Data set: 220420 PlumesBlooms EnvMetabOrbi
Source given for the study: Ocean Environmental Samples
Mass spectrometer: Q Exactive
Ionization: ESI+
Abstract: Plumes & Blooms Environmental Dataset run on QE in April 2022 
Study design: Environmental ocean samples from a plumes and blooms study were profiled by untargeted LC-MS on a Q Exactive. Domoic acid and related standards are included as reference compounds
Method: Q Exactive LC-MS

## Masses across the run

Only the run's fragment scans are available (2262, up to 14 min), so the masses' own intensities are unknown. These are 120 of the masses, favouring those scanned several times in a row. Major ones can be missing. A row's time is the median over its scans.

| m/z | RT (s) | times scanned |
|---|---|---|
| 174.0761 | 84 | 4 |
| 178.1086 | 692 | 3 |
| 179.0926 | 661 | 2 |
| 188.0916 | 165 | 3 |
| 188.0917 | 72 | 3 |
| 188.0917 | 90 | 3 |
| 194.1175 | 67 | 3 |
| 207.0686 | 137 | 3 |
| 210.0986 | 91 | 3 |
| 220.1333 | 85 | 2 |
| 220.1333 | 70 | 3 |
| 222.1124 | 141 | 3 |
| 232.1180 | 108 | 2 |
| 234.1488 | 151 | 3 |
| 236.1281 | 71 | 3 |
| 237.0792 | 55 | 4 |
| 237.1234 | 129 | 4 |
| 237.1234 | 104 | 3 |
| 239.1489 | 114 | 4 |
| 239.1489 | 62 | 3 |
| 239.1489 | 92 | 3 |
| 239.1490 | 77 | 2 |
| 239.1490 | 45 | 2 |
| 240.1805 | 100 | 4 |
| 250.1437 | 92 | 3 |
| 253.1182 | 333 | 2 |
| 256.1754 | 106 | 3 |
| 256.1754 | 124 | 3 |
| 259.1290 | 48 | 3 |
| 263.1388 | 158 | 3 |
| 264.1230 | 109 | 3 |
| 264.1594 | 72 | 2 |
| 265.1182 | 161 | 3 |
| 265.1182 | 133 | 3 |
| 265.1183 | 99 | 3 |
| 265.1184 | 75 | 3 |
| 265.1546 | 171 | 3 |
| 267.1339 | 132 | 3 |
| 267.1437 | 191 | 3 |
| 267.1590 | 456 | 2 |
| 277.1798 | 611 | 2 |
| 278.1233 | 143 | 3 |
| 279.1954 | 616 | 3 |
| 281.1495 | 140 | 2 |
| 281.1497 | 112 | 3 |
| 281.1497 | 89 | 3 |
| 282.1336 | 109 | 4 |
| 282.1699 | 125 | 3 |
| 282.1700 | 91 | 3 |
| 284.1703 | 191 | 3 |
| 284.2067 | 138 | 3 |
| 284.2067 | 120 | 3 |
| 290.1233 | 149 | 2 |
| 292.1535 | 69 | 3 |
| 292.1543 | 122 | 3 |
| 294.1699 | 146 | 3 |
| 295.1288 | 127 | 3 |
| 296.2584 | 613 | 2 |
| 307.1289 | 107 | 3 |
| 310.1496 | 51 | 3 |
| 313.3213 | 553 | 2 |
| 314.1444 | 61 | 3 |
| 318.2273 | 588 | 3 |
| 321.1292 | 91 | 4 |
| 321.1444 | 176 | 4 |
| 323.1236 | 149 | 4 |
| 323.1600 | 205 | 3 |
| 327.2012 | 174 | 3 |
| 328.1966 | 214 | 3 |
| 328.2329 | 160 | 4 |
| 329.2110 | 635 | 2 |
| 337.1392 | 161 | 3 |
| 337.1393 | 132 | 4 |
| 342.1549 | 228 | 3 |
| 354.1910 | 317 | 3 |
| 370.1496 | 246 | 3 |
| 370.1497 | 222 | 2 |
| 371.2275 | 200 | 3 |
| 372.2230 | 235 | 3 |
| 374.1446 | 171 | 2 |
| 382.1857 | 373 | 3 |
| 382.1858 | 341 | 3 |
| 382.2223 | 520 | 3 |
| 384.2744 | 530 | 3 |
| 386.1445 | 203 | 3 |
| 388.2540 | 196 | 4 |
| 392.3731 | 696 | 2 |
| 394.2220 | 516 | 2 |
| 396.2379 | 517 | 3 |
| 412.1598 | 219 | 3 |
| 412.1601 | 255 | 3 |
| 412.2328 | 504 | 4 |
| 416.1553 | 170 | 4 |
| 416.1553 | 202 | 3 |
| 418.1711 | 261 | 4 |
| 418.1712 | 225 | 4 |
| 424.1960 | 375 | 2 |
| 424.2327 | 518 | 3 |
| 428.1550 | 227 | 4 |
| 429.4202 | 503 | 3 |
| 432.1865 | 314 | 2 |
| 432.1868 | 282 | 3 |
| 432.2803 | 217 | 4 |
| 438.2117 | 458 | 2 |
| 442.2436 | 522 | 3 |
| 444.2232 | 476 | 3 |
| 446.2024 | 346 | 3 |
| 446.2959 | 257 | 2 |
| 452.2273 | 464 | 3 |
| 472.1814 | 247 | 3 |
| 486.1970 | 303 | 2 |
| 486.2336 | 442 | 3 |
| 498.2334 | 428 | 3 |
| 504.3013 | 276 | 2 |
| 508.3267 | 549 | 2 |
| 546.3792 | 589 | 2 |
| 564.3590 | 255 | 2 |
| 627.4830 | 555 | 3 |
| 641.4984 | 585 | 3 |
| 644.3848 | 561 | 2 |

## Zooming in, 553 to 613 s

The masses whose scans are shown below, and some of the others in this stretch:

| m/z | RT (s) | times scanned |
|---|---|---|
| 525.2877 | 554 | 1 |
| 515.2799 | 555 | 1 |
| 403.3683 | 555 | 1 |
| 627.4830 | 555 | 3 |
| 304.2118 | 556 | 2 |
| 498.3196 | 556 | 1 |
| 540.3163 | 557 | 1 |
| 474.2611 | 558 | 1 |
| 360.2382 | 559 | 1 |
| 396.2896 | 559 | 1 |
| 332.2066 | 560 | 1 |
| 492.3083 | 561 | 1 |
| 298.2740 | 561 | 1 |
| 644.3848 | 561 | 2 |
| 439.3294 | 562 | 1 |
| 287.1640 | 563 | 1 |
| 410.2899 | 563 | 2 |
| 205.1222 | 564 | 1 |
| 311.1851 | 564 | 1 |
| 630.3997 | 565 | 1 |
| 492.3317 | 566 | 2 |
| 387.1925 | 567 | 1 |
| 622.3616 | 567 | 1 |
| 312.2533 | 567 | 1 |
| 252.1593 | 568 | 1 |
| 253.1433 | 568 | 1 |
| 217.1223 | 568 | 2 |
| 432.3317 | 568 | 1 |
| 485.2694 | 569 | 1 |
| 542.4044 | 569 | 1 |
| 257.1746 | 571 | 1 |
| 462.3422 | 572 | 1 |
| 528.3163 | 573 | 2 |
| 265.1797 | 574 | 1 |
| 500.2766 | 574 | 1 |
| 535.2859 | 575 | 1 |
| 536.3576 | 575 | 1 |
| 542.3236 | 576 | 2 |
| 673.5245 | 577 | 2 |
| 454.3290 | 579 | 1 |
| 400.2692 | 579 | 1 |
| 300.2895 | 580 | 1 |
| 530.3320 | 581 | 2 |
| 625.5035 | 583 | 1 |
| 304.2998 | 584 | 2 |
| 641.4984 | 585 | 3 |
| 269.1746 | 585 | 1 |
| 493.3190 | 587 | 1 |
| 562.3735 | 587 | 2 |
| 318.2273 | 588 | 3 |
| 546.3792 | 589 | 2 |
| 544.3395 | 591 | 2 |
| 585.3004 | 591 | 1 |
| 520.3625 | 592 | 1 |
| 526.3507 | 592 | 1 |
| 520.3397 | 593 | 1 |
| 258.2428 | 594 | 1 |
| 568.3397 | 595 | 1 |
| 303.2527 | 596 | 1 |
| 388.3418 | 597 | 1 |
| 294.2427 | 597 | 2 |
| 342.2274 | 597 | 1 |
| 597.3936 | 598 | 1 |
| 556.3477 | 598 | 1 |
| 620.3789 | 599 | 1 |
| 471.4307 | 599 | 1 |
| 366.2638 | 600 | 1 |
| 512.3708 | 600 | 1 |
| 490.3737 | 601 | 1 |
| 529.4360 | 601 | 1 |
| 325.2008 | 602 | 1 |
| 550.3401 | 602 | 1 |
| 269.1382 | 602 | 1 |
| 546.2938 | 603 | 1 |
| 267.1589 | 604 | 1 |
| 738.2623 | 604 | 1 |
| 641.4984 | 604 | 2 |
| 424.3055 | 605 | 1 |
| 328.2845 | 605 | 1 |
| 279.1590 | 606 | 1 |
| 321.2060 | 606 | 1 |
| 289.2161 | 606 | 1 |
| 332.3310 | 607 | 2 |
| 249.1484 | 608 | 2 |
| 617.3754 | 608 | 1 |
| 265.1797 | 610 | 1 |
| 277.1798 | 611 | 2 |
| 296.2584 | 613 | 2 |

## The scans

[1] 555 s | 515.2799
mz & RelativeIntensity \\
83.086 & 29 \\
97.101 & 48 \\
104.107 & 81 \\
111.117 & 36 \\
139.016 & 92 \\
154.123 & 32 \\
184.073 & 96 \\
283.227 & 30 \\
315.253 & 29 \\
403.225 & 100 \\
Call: Ion C23H42F2KN4O4+; neutral C23H42F2N4O4, RDBE 4; structure open.
Annotated peaks: 83.086: C6H11+ | 97.101: C7H13+ | 104.107: C5H14NO+ | 111.117: C8H15+ | 154.123: C9H16NO+ | 315.253: C18H35O4+

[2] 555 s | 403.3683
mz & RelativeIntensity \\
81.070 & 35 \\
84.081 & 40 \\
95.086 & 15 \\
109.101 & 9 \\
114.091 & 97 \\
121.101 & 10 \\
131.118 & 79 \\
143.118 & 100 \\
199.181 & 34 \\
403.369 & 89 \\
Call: Likely formula C26H46N2O ([M+H]+, ion C26H47N2O+).
Chance of each structure for C26H46N2O [M+H]+: CC(=O)NCCCCN(CC=C(C)C)CC=C(C)CCC=C(C)CCC=C(C)C (in silico), p=16% | none of these, p=84%
Annotated peaks: 81.070: C6H9+ | 84.081: C5H10N+ | 95.086: C7H11+ | 109.101: C8H13+ | 114.091: C6H12NO+ | 121.101: C9H13+ | 131.118: C6H15N2O+ | 143.118: C7H15N2O+ | 199.181: C11H23N2O+ | 403.369: precursor

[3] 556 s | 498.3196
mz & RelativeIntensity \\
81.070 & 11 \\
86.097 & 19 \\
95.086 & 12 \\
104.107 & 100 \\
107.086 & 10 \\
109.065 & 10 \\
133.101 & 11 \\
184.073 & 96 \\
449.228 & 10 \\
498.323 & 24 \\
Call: Likely formula C23H48NO8P ([M+H]+, ion C23H49NO8P+).
Annotated peaks: 81.070: C6H9+ | 86.097: C5H12N+ | 95.086: C7H11+ | 104.107: C5H14NO+ | 107.086: C8H11+ | 109.065: C7H9O+ | 133.101: C10H13+ | 184.073: C5H15NO4P+ | 498.323: precursor

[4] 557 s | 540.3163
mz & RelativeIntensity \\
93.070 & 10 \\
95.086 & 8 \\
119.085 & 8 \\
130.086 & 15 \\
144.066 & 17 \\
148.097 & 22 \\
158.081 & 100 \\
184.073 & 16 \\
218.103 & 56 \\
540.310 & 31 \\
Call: Formula candidates: C28H46NO9+, score 0.78. If C28H46NO9+: peaks explained: 218.103 C9H16NO5+, 158.081 C7H12NO3+, 119.085 C9H11+, 95.086 C7H11+, 93.070 C7H9+.

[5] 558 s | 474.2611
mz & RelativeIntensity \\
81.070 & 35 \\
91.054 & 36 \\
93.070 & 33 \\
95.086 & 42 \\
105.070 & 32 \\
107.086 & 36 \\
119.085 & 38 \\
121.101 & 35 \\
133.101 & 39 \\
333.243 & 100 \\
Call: Lipid: LPE 18:4 (C23H40NO7P, [M+H]+). The chain is known only by its carbons and double bonds.
Annotated peaks: 81.070: C6H9+ | 91.054: C7H7+ | 93.070: C7H9+ | 95.086: C7H11+ | 105.070: C8H9+ | 107.086: C8H11+ | 119.085: C9H11+ | 121.101: C9H13+ | 133.101: C10H13+ | 333.243: C21H33O3+

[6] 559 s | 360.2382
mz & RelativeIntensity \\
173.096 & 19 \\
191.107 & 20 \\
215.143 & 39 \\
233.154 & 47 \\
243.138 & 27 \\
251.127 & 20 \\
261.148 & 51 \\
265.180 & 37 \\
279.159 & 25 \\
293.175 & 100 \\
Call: Likely formula C18H30O6 ([M+NH4]+, ion C18H34NO6+).
Annotated peaks: 173.096: C12H13O+ | 191.107: C12H15O2+ | 215.143: C15H19O+ | 233.154: C15H21O2+ | 243.138: C16H19O2+ | 261.148: C16H21O3+ | 265.180: C16H25O3+ | 279.159: C16H23O4+ | 293.175: C17H25O4+

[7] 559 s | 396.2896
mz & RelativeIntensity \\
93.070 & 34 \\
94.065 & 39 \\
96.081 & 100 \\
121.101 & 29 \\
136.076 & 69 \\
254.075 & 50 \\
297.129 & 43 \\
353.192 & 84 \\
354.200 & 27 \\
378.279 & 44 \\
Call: Composition C26H38NO2+; not identified further.
Annotated peaks: 93.070: C7H9+ | 94.065: C6H8N+ | 96.081: C6H10N+ | 121.101: C9H13+ | 136.076: C8H10NO+ | 378.279: C26H36NO+ (loss of H2O)

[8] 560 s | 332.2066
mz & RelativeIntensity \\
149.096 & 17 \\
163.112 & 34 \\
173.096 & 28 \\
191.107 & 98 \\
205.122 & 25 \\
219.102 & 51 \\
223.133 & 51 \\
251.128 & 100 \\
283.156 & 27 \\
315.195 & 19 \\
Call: Likely formula C16H26O6 ([M+NH4]+, ion C16H30NO6+).
Annotated peaks: 149.096: C10H13O+ | 163.112: C11H15O+ | 173.096: C12H13O+ | 205.122: C13H17O2+ | 219.102: C13H15O3+ | 223.133: C13H19O3+ | 251.128: C14H19O4+

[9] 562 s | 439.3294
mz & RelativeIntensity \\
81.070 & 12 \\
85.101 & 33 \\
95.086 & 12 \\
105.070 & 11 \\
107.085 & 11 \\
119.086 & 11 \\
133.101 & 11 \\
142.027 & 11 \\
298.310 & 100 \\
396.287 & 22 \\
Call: Neutral losses: C2H8NO4P to 298.310. By mass alone: 133.101 C10H13+, 119.086 C9H11+, 107.085 C8H11+, 105.070 C8H9+, 95.086 C7H11+, 85.101 C6H13+, 81.070 C6H9+.

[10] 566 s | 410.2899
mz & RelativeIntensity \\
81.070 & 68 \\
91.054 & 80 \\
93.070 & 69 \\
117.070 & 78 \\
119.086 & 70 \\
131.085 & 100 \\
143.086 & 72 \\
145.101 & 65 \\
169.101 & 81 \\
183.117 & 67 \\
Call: Composition C23H40NO5+; not identified further.
Annotated peaks: 81.070: C6H9+ | 91.054: C7H7+ | 93.070: C7H9+ | 117.070: C9H9+ | 119.086: C9H11+ | 131.085: C10H11+ | 143.086: C11H11+ | 145.101: C11H13+ | 169.101: C13H13+ | 183.117: C14H15+

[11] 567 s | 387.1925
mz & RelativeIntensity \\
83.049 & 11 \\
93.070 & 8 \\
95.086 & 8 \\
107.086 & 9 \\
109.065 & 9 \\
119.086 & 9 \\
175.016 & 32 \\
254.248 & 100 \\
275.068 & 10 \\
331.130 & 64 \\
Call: Best ion formula, uncertain: C21H27N2O5+. This scan alone may not settle the call.

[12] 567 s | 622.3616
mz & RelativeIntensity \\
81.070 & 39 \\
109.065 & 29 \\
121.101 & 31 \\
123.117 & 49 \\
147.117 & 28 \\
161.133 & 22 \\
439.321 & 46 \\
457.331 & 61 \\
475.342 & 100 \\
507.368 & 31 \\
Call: Likely formula C30H52O10S ([M+NH4]+, ion C30H56NO10S+).
Annotated peaks: 81.070: C6H9+ | 109.065: C7H9O+ | 121.101: C9H13+ | 123.117: C9H15+ | 147.117: C11H15+ | 161.133: C12H17+ | 439.321: C29H43O3+ | 457.331: C29H45O4+ | 475.342: C29H47O5+

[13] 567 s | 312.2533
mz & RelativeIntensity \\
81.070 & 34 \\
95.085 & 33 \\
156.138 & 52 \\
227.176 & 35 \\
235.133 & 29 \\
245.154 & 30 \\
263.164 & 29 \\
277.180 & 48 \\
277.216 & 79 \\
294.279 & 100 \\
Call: Best ion formula, uncertain: C18H34NO3+.
Annotated peaks: 81.070: C6H9+ | 95.085: C7H11+ | 156.138: C9H18NO+ | 277.216: C18H29O2+ (loss of H2O + NH3)

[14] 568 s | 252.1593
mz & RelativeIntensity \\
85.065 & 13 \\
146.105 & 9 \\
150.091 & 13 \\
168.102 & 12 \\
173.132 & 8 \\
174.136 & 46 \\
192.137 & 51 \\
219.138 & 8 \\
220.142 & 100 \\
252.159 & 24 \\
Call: Composition C14H22NO3+; not identified further. This scan alone may not settle the call. Some main peaks are unassigned, so the spectrum may be mixed.

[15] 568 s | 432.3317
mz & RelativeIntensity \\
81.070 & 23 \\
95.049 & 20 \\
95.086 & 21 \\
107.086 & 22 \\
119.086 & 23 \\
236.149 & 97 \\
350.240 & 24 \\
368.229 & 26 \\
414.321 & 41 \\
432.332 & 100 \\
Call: [M+H]+ of LDGTS 13:0, C23H45NO6 (rule-based lipid annotation).
Annotated peaks: 81.070: C6H9+ | 95.049: C6H7O+ | 95.086: C7H11+ | 107.086: C8H11+ | 119.086: C9H11+ | 236.149: C10H22NO5+ | 414.321: C23H44NO5+ (loss of H2O) | 432.332: precursor

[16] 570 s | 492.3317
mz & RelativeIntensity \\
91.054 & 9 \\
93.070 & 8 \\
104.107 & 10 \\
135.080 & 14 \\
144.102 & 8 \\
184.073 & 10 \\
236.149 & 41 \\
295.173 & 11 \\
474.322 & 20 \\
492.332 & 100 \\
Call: LDGTS 18:5, C28H45NO6, [M+H]+; lyso-DGTS or lyso-DGTA betaine lipid by its class-specific fragments.
Annotated peaks: 91.054: C7H7+ | 93.070: C7H9+ | 135.080: C9H11O+ | 144.102: C7H14NO2+ | 236.149: C10H22NO5+ | 474.322: C28H44NO5+ (loss of H2O) | 492.332: precursor

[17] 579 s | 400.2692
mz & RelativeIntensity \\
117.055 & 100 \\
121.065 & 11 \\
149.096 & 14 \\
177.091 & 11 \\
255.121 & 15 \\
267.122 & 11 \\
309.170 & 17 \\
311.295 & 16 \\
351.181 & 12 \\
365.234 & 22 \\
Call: Likely formula C21H34O6 ([M+NH4]+, ion C21H38NO6+).
Annotated peaks: 117.055: C5H9O3+ | 121.065: C8H9O+ | 149.096: C10H13O+ | 177.091: C11H13O2+

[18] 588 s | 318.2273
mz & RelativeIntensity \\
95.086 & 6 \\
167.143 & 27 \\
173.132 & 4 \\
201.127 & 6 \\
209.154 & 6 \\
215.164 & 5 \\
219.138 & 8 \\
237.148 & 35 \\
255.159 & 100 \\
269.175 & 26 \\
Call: Likely formula C16H28O5 ([M+NH4]+, ion C16H32NO5+).
Chance of each structure for C16H28O5 [M+NH4]+: dimethyl 3-oxotetradecanedioate, COC(=O)CCCCCCCCCCC(=O)CC(=O)OC, p=33% | none of these, p=67%
Annotated peaks: 95.086: C7H11+ | 167.143: C11H19O+ | 173.132: C13H17+ | 201.127: C14H17O+ | 209.154: C13H21O2+ | 215.164: C12H23O3+ | 219.138: C14H19O2+ | 237.148: C14H21O3+ | 255.159: C14H23O4+ | 269.175: C15H25O4+

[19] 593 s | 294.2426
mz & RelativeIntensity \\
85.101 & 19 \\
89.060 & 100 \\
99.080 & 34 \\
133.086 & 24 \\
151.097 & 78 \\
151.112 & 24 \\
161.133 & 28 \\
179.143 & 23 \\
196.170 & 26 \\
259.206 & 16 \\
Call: Composition C18H32NO2+; not identified further.
Annotated peaks: 85.101: C6H13+ | 99.080: C6H11O+ | 151.112: C10H15O+ | 161.133: C12H17+ | 179.143: C12H19O+ | 196.170: C12H22NO+ (loss of C6H10O) | 259.206: C18H27O+ (loss of H2O + NH3)

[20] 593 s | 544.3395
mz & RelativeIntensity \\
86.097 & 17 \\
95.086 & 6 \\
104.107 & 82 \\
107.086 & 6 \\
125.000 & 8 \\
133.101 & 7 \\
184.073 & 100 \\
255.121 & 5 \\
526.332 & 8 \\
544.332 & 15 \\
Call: [M+H]+ of LPC 20:4, C28H50NO7P (rule-based lipid annotation).
Annotated peaks: 86.097: C5H12N+ | 95.086: C7H11+ | 104.107: C5H14NO+ | 107.086: C8H11+ | 125.000: C2H6O4P+ | 133.101: C10H13+ | 184.073: C5H15NO4P+

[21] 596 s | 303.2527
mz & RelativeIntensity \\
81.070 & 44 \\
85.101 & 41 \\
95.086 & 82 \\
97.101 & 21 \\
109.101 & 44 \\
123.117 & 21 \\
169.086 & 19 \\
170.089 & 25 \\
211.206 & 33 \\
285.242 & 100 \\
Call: Level 3: C17H34O4 | [M+H]+ | MG 14:0 or isomer.
Annotated peaks: 81.070: C6H9+ | 85.101: C6H13+ | 95.086: C7H11+ | 97.101: C7H13+ | 109.101: C8H13+ | 123.117: C9H15+ | 211.206: C14H27O+ (loss of C3H8O3) | 285.242: C17H33O3+ (loss of H2O)

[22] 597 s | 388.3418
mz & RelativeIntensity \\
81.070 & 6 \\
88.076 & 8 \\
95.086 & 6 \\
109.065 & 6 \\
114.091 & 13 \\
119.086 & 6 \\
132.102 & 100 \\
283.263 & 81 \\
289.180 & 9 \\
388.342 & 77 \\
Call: Likely formula C22H45NO4 ([M+H]+, ion C22H46NO4+).
Chance of each structure for C22H45NO4 [M+H]+: 2-[bis(2-hydroxyethyl)amino]ethyl hexadecanoate, CCCCCCCCCCCCCCCC(=O)OCCN(CCO)CCO, p=43% | none of these, p=57%
Annotated peaks: 81.070: C6H9+ | 88.076: C4H10NO+ | 95.086: C7H11+ | 109.065: C7H9O+ | 114.091: C6H12NO+ | 119.086: C9H11+ | 132.102: C6H14NO2+ | 283.263: C18H35O2+ | 388.342: precursor

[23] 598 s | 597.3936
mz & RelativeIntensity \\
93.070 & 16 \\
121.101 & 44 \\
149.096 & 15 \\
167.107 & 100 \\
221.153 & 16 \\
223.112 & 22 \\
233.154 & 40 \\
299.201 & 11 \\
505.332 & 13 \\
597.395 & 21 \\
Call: Best ion formula, uncertain: C40H53O4+.
Annotated peaks: 93.070: C7H9+ | 121.101: C9H13+ | 149.096: C10H13O+ | 167.107: C10H15O2+ | 221.153: C14H21O2+ | 223.112: C16H15O+ | 233.154: C15H21O2+ | 299.201: C20H27O2+ | 505.332: C33H45O4+ (loss of C7H8) | 597.395: precursor

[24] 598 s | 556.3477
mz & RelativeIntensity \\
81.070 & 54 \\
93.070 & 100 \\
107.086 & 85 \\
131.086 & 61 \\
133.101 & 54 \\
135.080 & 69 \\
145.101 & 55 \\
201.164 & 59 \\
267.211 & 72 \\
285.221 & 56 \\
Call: Likely formula C29H46O9 ([M+NH4]+, ion C29H50NO9+).
Annotated peaks: 81.070: C6H9+ | 93.070: C7H9+ | 107.086: C8H11+ | 131.086: C10H11+ | 133.101: C10H13+ | 135.080: C9H11O+ | 145.101: C11H13+ | 201.164: C15H21+ | 267.211: C20H27+ | 285.221: C20H29O+

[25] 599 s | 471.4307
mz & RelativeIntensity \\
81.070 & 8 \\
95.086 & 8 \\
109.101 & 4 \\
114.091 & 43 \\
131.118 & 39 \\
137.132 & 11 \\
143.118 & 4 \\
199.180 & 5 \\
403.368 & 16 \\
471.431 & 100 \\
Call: Likely formula C31H54N2O ([M+H]+, ion C31H55N2O+).
Chance of each structure for C31H54N2O [M+H]+: CC(=O)NCCCCN(CC=C(C)C)CC=C(C)CCC=C(C)CCC=C(C)CCC=C(C)C (in silico), p=10% | none of these, p=90%
Annotated peaks: 81.070: C6H9+ | 95.086: C7H11+ | 109.101: C8H13+ | 114.091: C6H12NO+ | 131.118: C6H15N2O+ | 137.132: C10H17+ | 143.118: C7H15N2O+ | 199.180: C11H23N2O+ | 403.368: C26H47N2O+ (loss of C5H8) | 471.431: precursor

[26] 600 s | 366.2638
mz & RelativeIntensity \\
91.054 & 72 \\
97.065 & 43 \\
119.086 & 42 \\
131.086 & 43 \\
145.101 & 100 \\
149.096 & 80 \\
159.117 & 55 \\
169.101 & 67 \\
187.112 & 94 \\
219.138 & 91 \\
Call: Likely formula C21H32O4 ([M+NH4]+, ion C21H36NO4+).
Annotated peaks: 91.054: C7H7+ | 97.065: C6H9O+ | 119.086: C9H11+ | 131.086: C10H11+ | 145.101: C11H13+ | 149.096: C10H13O+ | 159.117: C12H15+ | 169.101: C13H13+ | 187.112: C13H15O+ | 219.138: C14H19O2+

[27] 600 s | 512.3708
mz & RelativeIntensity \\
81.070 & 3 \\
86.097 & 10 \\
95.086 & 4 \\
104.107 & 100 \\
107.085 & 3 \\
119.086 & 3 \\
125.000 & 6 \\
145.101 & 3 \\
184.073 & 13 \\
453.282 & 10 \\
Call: Likely formula C25H54NO7P ([M+H]+, ion C25H55NO7P+).
Chance of each structure for C25H54NO7P [M+H]+: 1-O-(2-methoxyhexadecyl)-glycerol-3-phosphocholine, CCCCCCCCCCCCCCC(COCC(O)COP(=O)([O-])OCC[N+](C)(C)C)OC, p=24% | none of these, p=76%
Annotated peaks: 86.097: C5H12N+ | 95.086: C7H11+ | 104.107: C5H14NO+ | 125.000: C2H6O4P+ | 184.073: C5H15NO4P+

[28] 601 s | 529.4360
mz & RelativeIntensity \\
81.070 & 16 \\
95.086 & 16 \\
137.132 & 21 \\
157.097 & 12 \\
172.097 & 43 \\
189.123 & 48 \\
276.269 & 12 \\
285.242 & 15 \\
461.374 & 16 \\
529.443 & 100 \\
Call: Neutral losses: C5H8 to 461.374. Formula candidates: C33H57N2O3+, score 0.80. If right, neutral C33H56N2O3, [M+H]+. If C33H57N2O3+: assigned ions: 461.374 C28H49N2O3+, 285.242 C17H33O3+, 276.269 C19H34N+, 189.123 C8H17N2O3+, 172.097 C8H14NO3+, 157.097 C7H13N2O2+, 137.132 C10H17+, 95.086 C7H11+, 81.070 C6H9+.

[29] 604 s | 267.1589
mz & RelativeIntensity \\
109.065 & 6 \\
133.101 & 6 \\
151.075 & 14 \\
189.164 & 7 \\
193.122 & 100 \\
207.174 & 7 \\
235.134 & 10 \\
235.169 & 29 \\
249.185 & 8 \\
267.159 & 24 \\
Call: Likely formula C15H22O4 ([M+H]+, ion C15H23O4+).
Annotated peaks: 109.065: C7H9O+ | 133.101: C10H13+ | 151.075: C9H11O2+ | 189.164: C14H21+ (loss of CH2O4) | 193.122: C12H17O2+ (loss of C3H6O2) | 235.134: C14H19O3+ (loss of CH4O) | 267.159: precursor

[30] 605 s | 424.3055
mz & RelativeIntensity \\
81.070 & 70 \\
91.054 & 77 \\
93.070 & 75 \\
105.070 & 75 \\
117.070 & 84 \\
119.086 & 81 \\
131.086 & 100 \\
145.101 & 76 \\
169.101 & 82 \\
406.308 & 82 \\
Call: Likely formula C24H38O5 ([M+NH4]+, ion C24H42NO5+).
Annotated peaks: 81.070: C6H9+ | 91.054: C7H7+ | 93.070: C7H9+ | 105.070: C8H9+ | 117.070: C9H9+ | 119.086: C9H11+ | 131.086: C10H11+ | 145.101: C11H13+ | 169.101: C13H13+

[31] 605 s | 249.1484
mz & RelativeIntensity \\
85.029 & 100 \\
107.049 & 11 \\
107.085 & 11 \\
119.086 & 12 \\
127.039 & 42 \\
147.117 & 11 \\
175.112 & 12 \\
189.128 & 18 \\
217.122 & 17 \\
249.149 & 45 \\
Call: Composition C15H21O3+; not identified further.
Annotated peaks: 85.029: C4H5O2+ | 107.049: C7H7O+ | 107.085: C8H11+ | 119.086: C9H11+ | 127.039: C6H7O3+ | 147.117: C11H15+ | 175.112: C12H15O+ (loss of C3H6O2) | 189.128: C13H17O+ (loss of C2H4O2) | 217.122: C14H17O2+ (loss of CH4O) | 249.149: precursor

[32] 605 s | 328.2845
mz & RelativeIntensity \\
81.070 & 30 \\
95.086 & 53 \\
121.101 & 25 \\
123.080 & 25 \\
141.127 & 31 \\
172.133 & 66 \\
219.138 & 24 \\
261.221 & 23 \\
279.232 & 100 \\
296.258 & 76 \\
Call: Composition C19H38NO3+; not identified further.
Annotated peaks: 81.070: C6H9+ | 95.086: C7H11+ | 121.101: C9H13+ | 123.080: C8H11O+ | 141.127: C9H17O+ | 172.133: C9H18NO2+ | 261.221: C18H29O+ | 279.232: C18H31O2+ | 296.258: C18H34NO2+ (loss of CH4O)

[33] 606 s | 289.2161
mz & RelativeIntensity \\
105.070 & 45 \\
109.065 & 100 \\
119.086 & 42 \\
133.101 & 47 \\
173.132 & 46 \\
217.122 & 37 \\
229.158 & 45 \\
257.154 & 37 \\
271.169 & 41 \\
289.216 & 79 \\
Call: Composition C19H29O2+; not identified further.
Annotated peaks: 105.070: C8H9+ | 109.065: C7H9O+ | 119.086: C9H11+ | 133.101: C10H13+ | 173.132: C13H17+ | 217.122: C14H17O2+ (loss of C5H12) | 229.158: C16H21O+ (loss of C3H8O) | 289.216: precursor

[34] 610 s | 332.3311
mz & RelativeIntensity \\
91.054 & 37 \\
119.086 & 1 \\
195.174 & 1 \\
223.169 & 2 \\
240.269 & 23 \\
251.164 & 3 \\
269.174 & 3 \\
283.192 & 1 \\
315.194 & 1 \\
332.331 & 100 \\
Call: [M]+ of C23H42N: Benzyl-dimethyl-tetradecylammonium, CCCCCCCCCCCCCC[N+](C)(C)Cc1ccccc1, or an isomer much like it. Likely class: Benzene and substituted derivatives.
Annotated peaks: 91.054: C7H7+ | 240.269: C16H34N+ (loss of C7H8) | 332.331: precursor

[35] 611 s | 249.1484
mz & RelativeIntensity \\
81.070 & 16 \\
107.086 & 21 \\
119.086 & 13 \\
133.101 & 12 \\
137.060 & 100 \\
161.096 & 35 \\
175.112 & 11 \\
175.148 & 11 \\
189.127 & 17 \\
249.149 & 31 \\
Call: Likely formula C15H20O3 ([M+H]+, ion C15H21O3+).
Annotated peaks: 81.070: C6H9+ | 107.086: C8H11+ | 119.086: C9H11+ | 133.101: C10H13+ | 137.060: C8H9O2+ | 161.096: C11H13O+ (loss of C4H8O2) | 175.112: C12H15O+ (loss of C3H6O2) | 175.148: C13H19+ (loss of C2H2O3) | 189.127: C13H17O+ (loss of C2H4O2) | 249.149: precursor

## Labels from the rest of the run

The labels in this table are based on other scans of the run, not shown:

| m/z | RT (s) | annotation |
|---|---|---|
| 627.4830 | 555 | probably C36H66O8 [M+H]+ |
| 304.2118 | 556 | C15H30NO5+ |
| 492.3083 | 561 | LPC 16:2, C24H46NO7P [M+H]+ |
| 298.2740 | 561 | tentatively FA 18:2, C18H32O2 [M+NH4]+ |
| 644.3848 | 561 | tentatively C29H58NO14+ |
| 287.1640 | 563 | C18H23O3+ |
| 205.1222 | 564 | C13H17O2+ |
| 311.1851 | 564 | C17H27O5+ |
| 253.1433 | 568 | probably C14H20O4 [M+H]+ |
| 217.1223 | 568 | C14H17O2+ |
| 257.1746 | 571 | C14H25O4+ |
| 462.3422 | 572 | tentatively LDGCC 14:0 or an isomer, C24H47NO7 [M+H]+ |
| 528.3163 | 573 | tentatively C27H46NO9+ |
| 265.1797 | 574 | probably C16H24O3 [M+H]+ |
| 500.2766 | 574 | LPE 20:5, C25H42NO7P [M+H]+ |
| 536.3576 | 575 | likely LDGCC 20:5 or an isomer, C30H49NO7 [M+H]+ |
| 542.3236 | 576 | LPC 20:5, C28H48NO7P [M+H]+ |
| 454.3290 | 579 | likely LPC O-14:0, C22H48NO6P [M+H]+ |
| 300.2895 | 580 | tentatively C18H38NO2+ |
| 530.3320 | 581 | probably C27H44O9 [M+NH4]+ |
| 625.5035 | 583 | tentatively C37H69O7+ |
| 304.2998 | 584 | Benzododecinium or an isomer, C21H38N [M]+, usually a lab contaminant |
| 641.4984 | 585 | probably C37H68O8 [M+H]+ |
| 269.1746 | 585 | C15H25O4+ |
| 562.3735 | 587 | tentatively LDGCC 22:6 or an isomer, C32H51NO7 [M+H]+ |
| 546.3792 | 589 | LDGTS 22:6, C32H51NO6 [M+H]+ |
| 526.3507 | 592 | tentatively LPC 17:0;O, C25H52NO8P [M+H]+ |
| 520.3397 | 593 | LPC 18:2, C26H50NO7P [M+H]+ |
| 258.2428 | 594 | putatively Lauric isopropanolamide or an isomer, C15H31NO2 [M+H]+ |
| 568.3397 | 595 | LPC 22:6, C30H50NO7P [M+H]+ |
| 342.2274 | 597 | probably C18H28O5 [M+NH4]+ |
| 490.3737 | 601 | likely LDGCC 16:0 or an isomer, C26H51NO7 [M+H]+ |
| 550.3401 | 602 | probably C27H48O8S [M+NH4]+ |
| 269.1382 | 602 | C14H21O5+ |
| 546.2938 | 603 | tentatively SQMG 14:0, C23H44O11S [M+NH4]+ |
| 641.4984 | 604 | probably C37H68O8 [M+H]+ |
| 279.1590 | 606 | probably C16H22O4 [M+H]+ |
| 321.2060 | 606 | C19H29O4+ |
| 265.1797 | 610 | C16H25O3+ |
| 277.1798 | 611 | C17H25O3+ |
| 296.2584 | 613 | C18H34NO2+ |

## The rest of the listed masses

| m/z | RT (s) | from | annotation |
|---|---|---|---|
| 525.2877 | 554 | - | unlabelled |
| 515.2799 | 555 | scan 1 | C23H42F2KN4O4+ |
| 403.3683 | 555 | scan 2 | probably C26H46N2O [M+H]+ |
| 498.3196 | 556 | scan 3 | probably C23H48NO8P [M+H]+ |
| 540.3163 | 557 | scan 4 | unlabelled |
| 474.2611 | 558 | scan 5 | LPE 18:4, C23H40NO7P [M+H]+ |
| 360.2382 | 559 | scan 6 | probably C18H30O6 [M+NH4]+ |
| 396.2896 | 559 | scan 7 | C26H38NO2+ |
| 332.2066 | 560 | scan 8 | probably C16H26O6 [M+NH4]+ |
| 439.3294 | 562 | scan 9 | unlabelled |
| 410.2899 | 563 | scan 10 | C23H40NO5+ |
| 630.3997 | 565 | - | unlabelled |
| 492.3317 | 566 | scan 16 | LDGTS 18:5, C28H45NO6 [M+H]+ |
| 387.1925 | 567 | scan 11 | tentatively C21H27N2O5+ |
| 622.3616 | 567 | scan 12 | probably C30H52O10S [M+NH4]+ |
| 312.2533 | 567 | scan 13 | tentatively C18H34NO3+ |
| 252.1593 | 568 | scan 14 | probably C14H22NO3+ (the spectrum may be mixed) |
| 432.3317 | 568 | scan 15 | LDGTS 13:0, C23H45NO6 [M+H]+ |
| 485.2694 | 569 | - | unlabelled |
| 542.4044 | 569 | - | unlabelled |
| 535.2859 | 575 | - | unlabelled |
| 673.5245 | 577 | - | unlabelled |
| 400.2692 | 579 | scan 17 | probably C21H34O6 [M+NH4]+ |
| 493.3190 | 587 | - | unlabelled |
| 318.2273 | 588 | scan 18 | probably C16H28O5 [M+NH4]+ |
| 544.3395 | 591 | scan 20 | LPC 20:4, C28H50NO7P [M+H]+ |
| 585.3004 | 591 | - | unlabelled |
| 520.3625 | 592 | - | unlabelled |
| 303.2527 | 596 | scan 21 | tentatively MG 14:0 or an isomer, C17H34O4 [M+H]+ |
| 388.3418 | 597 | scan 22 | probably C22H45NO4 [M+H]+ |
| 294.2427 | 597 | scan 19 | C18H32NO2+ |
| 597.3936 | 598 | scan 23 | tentatively C40H53O4+ |
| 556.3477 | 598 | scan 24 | probably C29H46O9 [M+NH4]+ |
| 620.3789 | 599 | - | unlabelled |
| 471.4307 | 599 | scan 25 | probably C31H54N2O [M+H]+ |
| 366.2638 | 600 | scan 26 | probably C21H32O4 [M+NH4]+ |
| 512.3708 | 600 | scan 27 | probably C25H54NO7P [M+H]+ |
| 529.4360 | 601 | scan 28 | unlabelled |
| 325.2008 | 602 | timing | probably [M+H]+ of the molecule that gives 342.2274 (C18H28O5) |
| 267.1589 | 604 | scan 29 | probably C15H22O4 [M+H]+ |
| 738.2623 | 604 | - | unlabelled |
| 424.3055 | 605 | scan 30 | probably C24H38O5 [M+NH4]+ |
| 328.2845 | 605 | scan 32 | C19H38NO3+ |
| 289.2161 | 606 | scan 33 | C19H29O2+ |
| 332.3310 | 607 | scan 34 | Benzyl-dimethyl-tetradecylammonium or an isomer, C23H42N [M]+, usually a lab contaminant |
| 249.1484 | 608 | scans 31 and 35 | probably C15H20O3 [M+H]+ |
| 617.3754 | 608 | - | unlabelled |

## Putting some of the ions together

- At 597 s, 2 masses probably come from one molecule, C18H28O5: 342.2274 [M+NH4]+ and 325.2008 [M+H]+.